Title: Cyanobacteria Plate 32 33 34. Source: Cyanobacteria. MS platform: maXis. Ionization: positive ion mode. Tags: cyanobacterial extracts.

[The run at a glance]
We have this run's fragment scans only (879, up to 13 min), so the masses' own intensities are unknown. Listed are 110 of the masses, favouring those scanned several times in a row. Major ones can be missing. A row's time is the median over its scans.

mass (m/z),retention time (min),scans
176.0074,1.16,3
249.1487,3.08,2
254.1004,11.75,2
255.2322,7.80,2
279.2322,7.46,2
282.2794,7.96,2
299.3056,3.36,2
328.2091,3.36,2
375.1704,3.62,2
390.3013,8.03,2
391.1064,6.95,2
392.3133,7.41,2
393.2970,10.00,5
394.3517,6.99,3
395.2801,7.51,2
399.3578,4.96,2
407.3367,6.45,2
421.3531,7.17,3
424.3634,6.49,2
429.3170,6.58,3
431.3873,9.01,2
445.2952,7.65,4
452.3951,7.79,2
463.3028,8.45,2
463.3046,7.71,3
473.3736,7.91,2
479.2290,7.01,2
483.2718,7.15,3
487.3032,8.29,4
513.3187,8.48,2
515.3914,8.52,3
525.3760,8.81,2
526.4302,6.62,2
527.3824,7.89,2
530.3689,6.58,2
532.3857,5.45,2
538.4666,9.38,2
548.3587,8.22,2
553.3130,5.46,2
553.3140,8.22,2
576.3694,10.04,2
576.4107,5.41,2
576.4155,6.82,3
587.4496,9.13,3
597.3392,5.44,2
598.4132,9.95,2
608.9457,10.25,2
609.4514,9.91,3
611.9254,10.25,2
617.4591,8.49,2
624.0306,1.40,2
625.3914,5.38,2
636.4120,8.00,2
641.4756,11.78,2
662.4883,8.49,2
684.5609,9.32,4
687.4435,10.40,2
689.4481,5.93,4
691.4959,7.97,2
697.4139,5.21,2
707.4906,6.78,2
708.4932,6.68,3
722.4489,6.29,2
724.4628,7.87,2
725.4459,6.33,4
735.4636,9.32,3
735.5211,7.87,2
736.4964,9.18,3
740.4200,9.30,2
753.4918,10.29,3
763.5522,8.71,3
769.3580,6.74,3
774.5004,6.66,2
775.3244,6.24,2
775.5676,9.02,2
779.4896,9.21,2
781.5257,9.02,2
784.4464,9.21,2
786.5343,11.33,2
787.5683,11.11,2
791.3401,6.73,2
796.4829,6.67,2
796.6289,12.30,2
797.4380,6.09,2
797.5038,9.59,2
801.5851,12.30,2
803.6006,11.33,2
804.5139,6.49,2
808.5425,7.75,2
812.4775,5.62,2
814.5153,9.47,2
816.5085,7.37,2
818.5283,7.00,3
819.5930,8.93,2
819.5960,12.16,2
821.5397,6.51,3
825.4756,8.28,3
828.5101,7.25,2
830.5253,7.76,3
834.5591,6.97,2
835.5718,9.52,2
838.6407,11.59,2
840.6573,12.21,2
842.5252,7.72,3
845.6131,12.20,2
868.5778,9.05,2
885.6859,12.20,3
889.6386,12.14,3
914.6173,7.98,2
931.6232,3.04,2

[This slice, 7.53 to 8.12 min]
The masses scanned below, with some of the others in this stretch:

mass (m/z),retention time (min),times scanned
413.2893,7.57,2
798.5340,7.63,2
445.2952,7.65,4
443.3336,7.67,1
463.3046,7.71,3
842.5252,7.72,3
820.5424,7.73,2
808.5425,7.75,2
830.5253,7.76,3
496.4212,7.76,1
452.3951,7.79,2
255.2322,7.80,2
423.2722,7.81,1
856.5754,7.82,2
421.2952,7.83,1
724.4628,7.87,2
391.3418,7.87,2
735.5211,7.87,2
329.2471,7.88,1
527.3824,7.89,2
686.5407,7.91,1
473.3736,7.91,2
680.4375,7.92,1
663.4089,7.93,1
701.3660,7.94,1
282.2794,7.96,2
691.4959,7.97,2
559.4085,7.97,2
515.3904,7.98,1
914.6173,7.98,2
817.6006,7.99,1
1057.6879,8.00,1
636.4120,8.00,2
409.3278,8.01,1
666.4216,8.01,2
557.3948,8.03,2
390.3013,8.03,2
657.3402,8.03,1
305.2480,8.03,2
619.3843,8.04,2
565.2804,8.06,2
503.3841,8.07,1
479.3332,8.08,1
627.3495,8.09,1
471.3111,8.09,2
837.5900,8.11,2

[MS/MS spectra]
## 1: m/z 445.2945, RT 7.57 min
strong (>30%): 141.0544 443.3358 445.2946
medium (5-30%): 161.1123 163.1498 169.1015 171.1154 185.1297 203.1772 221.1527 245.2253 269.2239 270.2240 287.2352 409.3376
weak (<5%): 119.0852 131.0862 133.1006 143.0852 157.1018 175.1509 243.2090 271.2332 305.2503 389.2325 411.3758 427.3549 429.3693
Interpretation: Ion formula probably C27H41O5+. A better scan would help confirm this.

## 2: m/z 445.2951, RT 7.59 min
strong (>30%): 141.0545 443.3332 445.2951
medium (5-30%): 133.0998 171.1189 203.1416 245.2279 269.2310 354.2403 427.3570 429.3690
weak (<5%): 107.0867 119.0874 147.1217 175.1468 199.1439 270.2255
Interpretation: Ion formula probably C27H41O5+. A better scan would help confirm this.

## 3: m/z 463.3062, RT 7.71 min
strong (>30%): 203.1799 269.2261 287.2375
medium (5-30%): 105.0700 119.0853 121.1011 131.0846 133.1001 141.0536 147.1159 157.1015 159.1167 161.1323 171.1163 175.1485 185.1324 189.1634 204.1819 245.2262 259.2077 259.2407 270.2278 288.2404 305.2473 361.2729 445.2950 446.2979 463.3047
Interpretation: Ion formula probably C27H43O6+.
Assigned peaks: 463.3047 C27H43O6+ precursor; 445.2950 C27H41O5+; 361.2729 C23H37O3+; 305.2473 C20H33O2+; 287.2375 C20H31O+; 269.2261 C20H29+; 259.2407 C19H31+; 245.2262 C18H29+; 203.1799 C15H23+; 189.1634 C14H21+; 185.1324 C14H17+; 175.1485 C13H19+; 171.1163 C13H15+; 161.1323 C12H17+; 159.1167 C12H15+; 157.1015 C12H13+; 147.1159 C11H15+; 141.0536 C7H9O3+; 133.1001 C10H13+; 131.0846 C10H11+; 121.1011 C9H13+; 119.0853 C9H11+; 105.0700 C8H9+

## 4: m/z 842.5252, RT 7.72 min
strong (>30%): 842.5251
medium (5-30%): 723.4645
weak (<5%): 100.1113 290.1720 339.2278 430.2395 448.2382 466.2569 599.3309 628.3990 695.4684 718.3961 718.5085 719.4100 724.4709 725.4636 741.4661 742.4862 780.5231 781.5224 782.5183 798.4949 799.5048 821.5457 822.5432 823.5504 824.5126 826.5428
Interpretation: Precursor loses H2O to 824.5126. Fragments with one fitting formula: 100.1113 C6H14N+. Formula: undetermined. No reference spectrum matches.

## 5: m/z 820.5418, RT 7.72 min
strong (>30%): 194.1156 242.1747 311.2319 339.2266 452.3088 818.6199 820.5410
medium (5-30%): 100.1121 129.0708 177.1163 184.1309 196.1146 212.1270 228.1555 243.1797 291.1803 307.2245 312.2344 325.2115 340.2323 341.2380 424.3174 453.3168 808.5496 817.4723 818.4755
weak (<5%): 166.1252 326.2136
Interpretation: Fragments with one fitting formula: 129.0708 C10H9+, 100.1121 C6H14N+. Formula: undetermined. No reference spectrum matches.

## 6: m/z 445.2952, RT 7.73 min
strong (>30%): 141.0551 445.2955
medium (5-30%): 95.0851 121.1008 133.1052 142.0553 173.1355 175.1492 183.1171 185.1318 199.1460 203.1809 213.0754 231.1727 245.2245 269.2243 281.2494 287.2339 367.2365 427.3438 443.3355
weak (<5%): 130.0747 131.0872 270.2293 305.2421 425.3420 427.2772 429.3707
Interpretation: Ion formula probably C27H41O5+. A better scan would help confirm this.

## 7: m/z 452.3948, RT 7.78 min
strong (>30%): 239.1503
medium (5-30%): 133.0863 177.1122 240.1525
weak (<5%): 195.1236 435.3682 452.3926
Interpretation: [M+NH4]+ of C24H50O6; a weak lead is CCCCCCCCCCCCCCOCCOCCOCCOCCOCCO or something close to it. Confidence 0.51. Likely class: Organooxygen compounds.
Candidates for C24H50O6 [M+NH4]+, with the chance of each: 43% CCCCCCCCCCCCCCOCCOCCOCCOCCOCCO; 5% CCCCCCCCCCCCC(C)OCCOCCOCCOCCOCCO (in silico); 52% not listed
Assigned peaks: 452.3926 C24H54NO6+ precursor; 239.1503 C10H23O6+

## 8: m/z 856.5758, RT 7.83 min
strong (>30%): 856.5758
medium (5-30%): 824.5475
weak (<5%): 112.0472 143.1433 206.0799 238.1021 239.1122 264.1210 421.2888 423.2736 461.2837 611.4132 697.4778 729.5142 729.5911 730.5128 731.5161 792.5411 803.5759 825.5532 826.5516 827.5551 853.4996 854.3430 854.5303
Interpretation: Ion formula probably C44H83NNaO13+. Confidence 0.51.
Assigned peaks: 856.5758 C44H83NNaO13+ precursor; 824.5475 C43H79NNaO12+; 730.5128 C39H72NO11+; 729.5911 C42H81O9+; 264.1210 C12H19NNaO4+; 239.1122 C9H19O7+; 143.1433 C9H19O+

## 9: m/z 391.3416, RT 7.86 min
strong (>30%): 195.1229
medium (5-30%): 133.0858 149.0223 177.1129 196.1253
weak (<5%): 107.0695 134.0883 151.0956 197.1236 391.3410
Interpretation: [M+H]+ of C22H46O5; a weak lead is 2-[2-[2-(2-tetradecoxyethoxy)ethoxy]ethoxy]ethanol, CCCCCCCCCCCCCCOCCOCCOCCOCCO or something close to it. Confidence 0.59. Likely class: Organooxygen compounds.
Assigned peaks: 391.3410 C22H47O5+ precursor; 195.1229 C8H19O5+; 151.0956 C6H15O4+

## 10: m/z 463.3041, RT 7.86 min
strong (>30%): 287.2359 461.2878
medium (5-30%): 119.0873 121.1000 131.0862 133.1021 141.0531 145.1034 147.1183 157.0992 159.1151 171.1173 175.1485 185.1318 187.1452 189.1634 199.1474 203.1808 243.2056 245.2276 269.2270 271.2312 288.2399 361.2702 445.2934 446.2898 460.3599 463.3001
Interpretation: Ion formula probably C27H43O6+. A better scan would help confirm this.

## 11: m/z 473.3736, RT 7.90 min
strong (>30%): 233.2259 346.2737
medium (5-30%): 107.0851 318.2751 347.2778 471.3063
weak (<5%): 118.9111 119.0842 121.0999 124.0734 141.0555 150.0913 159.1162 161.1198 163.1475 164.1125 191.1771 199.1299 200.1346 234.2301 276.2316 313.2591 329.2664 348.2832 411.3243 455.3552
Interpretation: Ion formula probably C29H49N2O3+. Confidence 0.68.
Assigned peaks: 346.2737 C22H36NO2+; 233.2259 C17H29+; 107.0851 C8H11+

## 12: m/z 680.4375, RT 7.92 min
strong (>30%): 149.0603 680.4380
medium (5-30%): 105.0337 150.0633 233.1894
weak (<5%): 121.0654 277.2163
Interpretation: [M+NH4]+ of C37H58O10; best candidate, uncertain: CCCCCCCCc1ccc(OCCOCCOCCOCCOCCOCCOCCOCCOC(=O)c2ccccc2)cc1. Confidence 0.68.
Candidates for C37H58O10 [M+NH4]+, with the chance of each: 68% CCCCCCCCc1ccc(OCCOCCOCCOCCOCCOCCOCCOCCOC(=O)c2ccccc2)cc1; 32% not listed
Assigned peaks: 680.4380 C37H62NO10+ precursor; 233.1894 C16H25O+; 149.0603 C9H9O2+; 105.0337 C7H5O+

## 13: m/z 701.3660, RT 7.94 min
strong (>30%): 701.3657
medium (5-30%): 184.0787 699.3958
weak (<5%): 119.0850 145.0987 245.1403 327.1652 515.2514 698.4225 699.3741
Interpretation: Elutes with scan 12, and the two masses fit one molecule, C37H58O10, as [M+NH4]+ there and [M+K]+ here. The ion is then C37H58KO10+.

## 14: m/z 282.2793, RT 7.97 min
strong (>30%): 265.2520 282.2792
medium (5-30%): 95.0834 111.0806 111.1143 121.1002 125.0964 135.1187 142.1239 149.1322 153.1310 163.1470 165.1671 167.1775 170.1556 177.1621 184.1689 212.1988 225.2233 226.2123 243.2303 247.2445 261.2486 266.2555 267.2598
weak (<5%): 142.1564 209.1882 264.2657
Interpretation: Composition C18H36NO+; not identified further. A better scan would help confirm this.

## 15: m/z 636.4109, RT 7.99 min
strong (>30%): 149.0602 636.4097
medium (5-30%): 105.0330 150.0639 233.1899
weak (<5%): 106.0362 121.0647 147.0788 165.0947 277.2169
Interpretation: C35H58NO9+; most likely C35H54O9 as [M+NH4]+. No structure assigned. Confidence 0.89. Likely class: Benzene and substituted derivatives.
Candidates for C35H54O9 [M+NH4]+, with the chance of each: 17% CC(C)(C)CC(C)(C)c1ccc(OCCOCCOCCOCCOCCOCCOCCOC(=O)c2ccccc2)cc1 (in silico); 4% CCCCCCCCc1ccc(OCCOCCOCCOCCOCCOCCOCCOC(=O)c2ccccc2)cc1; 79% not listed
Assigned peaks: 636.4097 C35H58NO9+ precursor; 277.2169 C18H29O2+; 233.1899 C16H25O+; 149.0602 C9H9O2+; 105.0330 C7H5O+

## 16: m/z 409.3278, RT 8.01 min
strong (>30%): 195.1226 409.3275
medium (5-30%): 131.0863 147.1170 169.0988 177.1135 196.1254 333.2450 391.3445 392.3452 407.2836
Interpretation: Fragments with one fitting formula: 147.1170 C11H15+, 131.0863 C10H11+. Formula: undetermined. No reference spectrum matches.

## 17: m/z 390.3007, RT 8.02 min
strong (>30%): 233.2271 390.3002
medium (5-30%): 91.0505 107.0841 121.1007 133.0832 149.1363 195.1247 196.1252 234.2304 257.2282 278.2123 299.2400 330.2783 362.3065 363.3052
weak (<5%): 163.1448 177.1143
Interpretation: Ion formula probably C24H40NO3+. A better scan would help confirm this. Confidence 0.72.
Assigned peaks: 390.3002 C24H40NO3+ precursor; 362.3065 C23H40NO2+; 330.2783 C22H36NO+; 278.2123 C17H28NO2+; 233.2271 C17H29+; 195.1247 C11H17NO2+•; 121.1007 C9H13+

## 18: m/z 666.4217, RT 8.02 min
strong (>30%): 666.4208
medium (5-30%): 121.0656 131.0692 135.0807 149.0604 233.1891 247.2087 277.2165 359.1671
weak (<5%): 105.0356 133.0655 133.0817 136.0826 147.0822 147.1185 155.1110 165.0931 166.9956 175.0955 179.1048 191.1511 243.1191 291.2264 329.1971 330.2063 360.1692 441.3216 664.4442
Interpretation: Fragments with one fitting formula: 121.0656 C8H9O+. Formula: undetermined. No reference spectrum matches.

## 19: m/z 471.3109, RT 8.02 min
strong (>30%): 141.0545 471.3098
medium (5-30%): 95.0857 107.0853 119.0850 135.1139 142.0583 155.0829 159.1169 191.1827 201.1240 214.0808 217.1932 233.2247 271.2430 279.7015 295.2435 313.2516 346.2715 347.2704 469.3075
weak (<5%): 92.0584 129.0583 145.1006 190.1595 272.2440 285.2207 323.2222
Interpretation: Ion formula probably C29H43O5+. Another ion of the same compound would help confirm this. Confidence 0.72.
Assigned peaks: 323.2222 C19H31O4+; 313.2516 C22H33O+; 295.2435 C22H31+; 285.2207 C20H29O+; 271.2430 C20H31+; 233.2247 C17H29+; 159.1169 C12H15+; 145.1006 C11H13+; 141.0545 C7H9O3+; 119.0850 C9H11+; 107.0853 C8H11+; 95.0857 C7H11+

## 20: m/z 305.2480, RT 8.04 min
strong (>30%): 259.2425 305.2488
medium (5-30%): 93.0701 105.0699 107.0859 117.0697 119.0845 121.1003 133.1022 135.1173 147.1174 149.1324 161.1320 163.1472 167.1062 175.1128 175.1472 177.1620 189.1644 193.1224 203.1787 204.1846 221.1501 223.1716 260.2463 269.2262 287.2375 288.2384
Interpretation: C20H33O2+; most likely C20H32O2 as [M+H]+. No structure assigned. Confidence 0.79.
Candidates for C20H32O2 [M+H]+, with the chance of each: 15% 8-Abietenic acid, CC(C)C1CCC2=C(CCC3C(C)(C(=O)O)CCCC23C)C1; 10% Copalic acid, C=C1CCC2C(C)(C)CCCC2(C)C1CCC(C)=CC(=O)O; 4% Dihydroisopimaric acid, CCC1(C)CCC2C(=CCC3C(C)(C(=O)O)CCCC23C)C1; 71% not listed
Assigned peaks: 305.2488 C20H33O2+ precursor; 287.2375 C20H31O+; 269.2262 C20H29+; 259.2425 C19H31+; 203.1787 C15H23+; 193.1224 C12H17O2+; 189.1644 C14H21+; 175.1472 C13H19+; 175.1128 C12H15O+; 167.1062 C10H15O2+; 163.1472 C12H19+; 161.1320 C12H17+; 149.1324 C11H17+; 147.1174 C11H15+; 135.1173 C10H15+; 133.1022 C10H13+; 121.1003 C9H13+; 119.0845 C9H11+; 117.0697 C9H9+; 107.0859 C8H11+; 105.0699 C8H9+; 93.0701 C7H9+

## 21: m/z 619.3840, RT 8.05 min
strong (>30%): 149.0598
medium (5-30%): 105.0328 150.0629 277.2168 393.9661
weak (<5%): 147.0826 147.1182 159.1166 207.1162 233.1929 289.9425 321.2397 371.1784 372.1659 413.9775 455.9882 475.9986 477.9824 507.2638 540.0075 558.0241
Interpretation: Appears at about the same time as scan 15, and together they fit one molecule, C35H54O9, as [M+NH4]+ there and [M+H]+ here. [M+H]+ of C35H54O9; best candidate, uncertain: CCCCCCCCc1ccc(OCCOCCOCCOCCOCCOCCOCCOC(=O)c2ccccc2)cc1. Confidence 0.60. Likely class: Benzene and substituted derivatives.
Candidates for C35H54O9 [M+H]+, with the chance of each: 60% CCCCCCCCc1ccc(OCCOCCOCCOCCOCCOCCOCCOC(=O)c2ccccc2)cc1; 40% not listed
Assigned peaks: 277.2168 C18H29O2+; 149.0598 C9H9O2+; 105.0328 C7H5O+

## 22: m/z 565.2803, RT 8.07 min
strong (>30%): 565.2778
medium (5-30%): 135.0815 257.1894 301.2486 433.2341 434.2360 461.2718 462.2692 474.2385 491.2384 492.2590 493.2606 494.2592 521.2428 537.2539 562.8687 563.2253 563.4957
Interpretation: Ion formula probably C34H37N4O4+. Confidence 0.51. Likely class: Tetrapyrroles and derivatives.
Assigned peaks: 565.2778 C34H37N4O4+ precursor; 521.2428 C33H33N2O4+; 494.2592 C32H34N2O3+•; 493.2606 C31H33N4O2+; 474.2385 C28H32N3O4+; 462.2692 C32H34N2O+•; 461.2718 C31H33N4+; 434.2360 C30H30N2O+•; 433.2341 C28H33O4+; 257.1894 C18H25O+

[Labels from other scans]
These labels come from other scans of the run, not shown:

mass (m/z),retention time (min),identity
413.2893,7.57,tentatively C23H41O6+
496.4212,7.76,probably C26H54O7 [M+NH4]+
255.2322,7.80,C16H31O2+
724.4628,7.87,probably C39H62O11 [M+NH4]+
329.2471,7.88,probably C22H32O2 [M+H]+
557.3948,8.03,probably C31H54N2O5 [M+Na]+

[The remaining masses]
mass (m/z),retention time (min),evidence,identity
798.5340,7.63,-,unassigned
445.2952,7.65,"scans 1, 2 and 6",tentatively C27H41O5+
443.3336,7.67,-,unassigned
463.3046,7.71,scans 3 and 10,tentatively C27H43O6+
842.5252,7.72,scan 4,unassigned
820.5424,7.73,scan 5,unassigned
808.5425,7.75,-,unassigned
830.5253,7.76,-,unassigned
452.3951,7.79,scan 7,"tentatively CCCCCCCCCCCCCCOCCOCCOCCOCCOCCO or an isomer, C24H50O6 [M+NH4]+, usually a lab contaminant"
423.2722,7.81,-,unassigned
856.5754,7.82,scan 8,tentatively C44H83NNaO13+
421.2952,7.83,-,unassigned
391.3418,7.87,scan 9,"tentatively 2-[2-[2-(2-tetradecoxyethoxy)ethoxy]ethoxy]ethanol or an isomer, C22H46O5 [M+H]+, usually a lab contaminant"
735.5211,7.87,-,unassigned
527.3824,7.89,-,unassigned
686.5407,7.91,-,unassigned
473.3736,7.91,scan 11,tentatively C29H49N2O3+
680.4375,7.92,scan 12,"tentatively CCCCCCCCc1ccc(OCCOCCOCCOCCOCCOCCOCCOCCOC(=O)c2ccccc2)cc1, C37H58O10 [M+NH4]+, usually a lab contaminant"
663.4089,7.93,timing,"probably [M+H]+ of the molecule that gives 680.4375 (C37H58O10), usually a lab contaminant"
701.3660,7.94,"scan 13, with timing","probably [M+K]+ of the molecule that gives 680.4375 (C37H58O10), usually a lab contaminant"
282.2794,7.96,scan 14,probably C18H36NO+
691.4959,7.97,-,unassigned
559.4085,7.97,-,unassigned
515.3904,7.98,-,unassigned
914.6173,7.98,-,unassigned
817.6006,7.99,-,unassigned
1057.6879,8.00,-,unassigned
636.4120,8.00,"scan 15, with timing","probably [M+NH4]+ of the molecule that gives 619.3843 (C35H54O9), usually a lab contaminant"
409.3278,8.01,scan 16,unassigned
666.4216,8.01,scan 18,unassigned
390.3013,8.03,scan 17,tentatively C24H40NO3+
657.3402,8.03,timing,"probably [M+K]+ of the molecule that gives 619.3843 (C35H54O9), usually a lab contaminant"
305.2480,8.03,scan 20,probably C20H32O2 [M+H]+
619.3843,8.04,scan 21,"tentatively CCCCCCCCc1ccc(OCCOCCOCCOCCOCCOCCOCCOC(=O)c2ccccc2)cc1, C35H54O9 [M+H]+, usually a lab contaminant"
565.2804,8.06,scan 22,tentatively C34H37N4O4+
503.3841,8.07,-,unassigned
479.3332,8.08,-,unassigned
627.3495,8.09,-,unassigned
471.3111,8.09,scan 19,tentatively C29H43O5+
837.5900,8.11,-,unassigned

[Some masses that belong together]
- At 7.92 min, 3 masses probably come from one molecule, tentatively CCCCCCCCc1ccc(OCCOCCOCCOCCOCCOCCOCCOCCOC(=O)c2ccccc2)cc1 (C37H58O10), usually a lab contaminant: 680.4375 [M+NH4]+, 663.4089 [M+H]+ and 701.3660 [M+K]+.
- At 8.04 min, 3 masses probably come from one molecule, tentatively CCCCCCCCc1ccc(OCCOCCOCCOCCOCCOCCOCCOC(=O)c2ccccc2)cc1 (C35H54O9), usually a lab contaminant: 619.3843 [M+H]+, 636.4120 [M+NH4]+ and 657.3402 [M+K]+.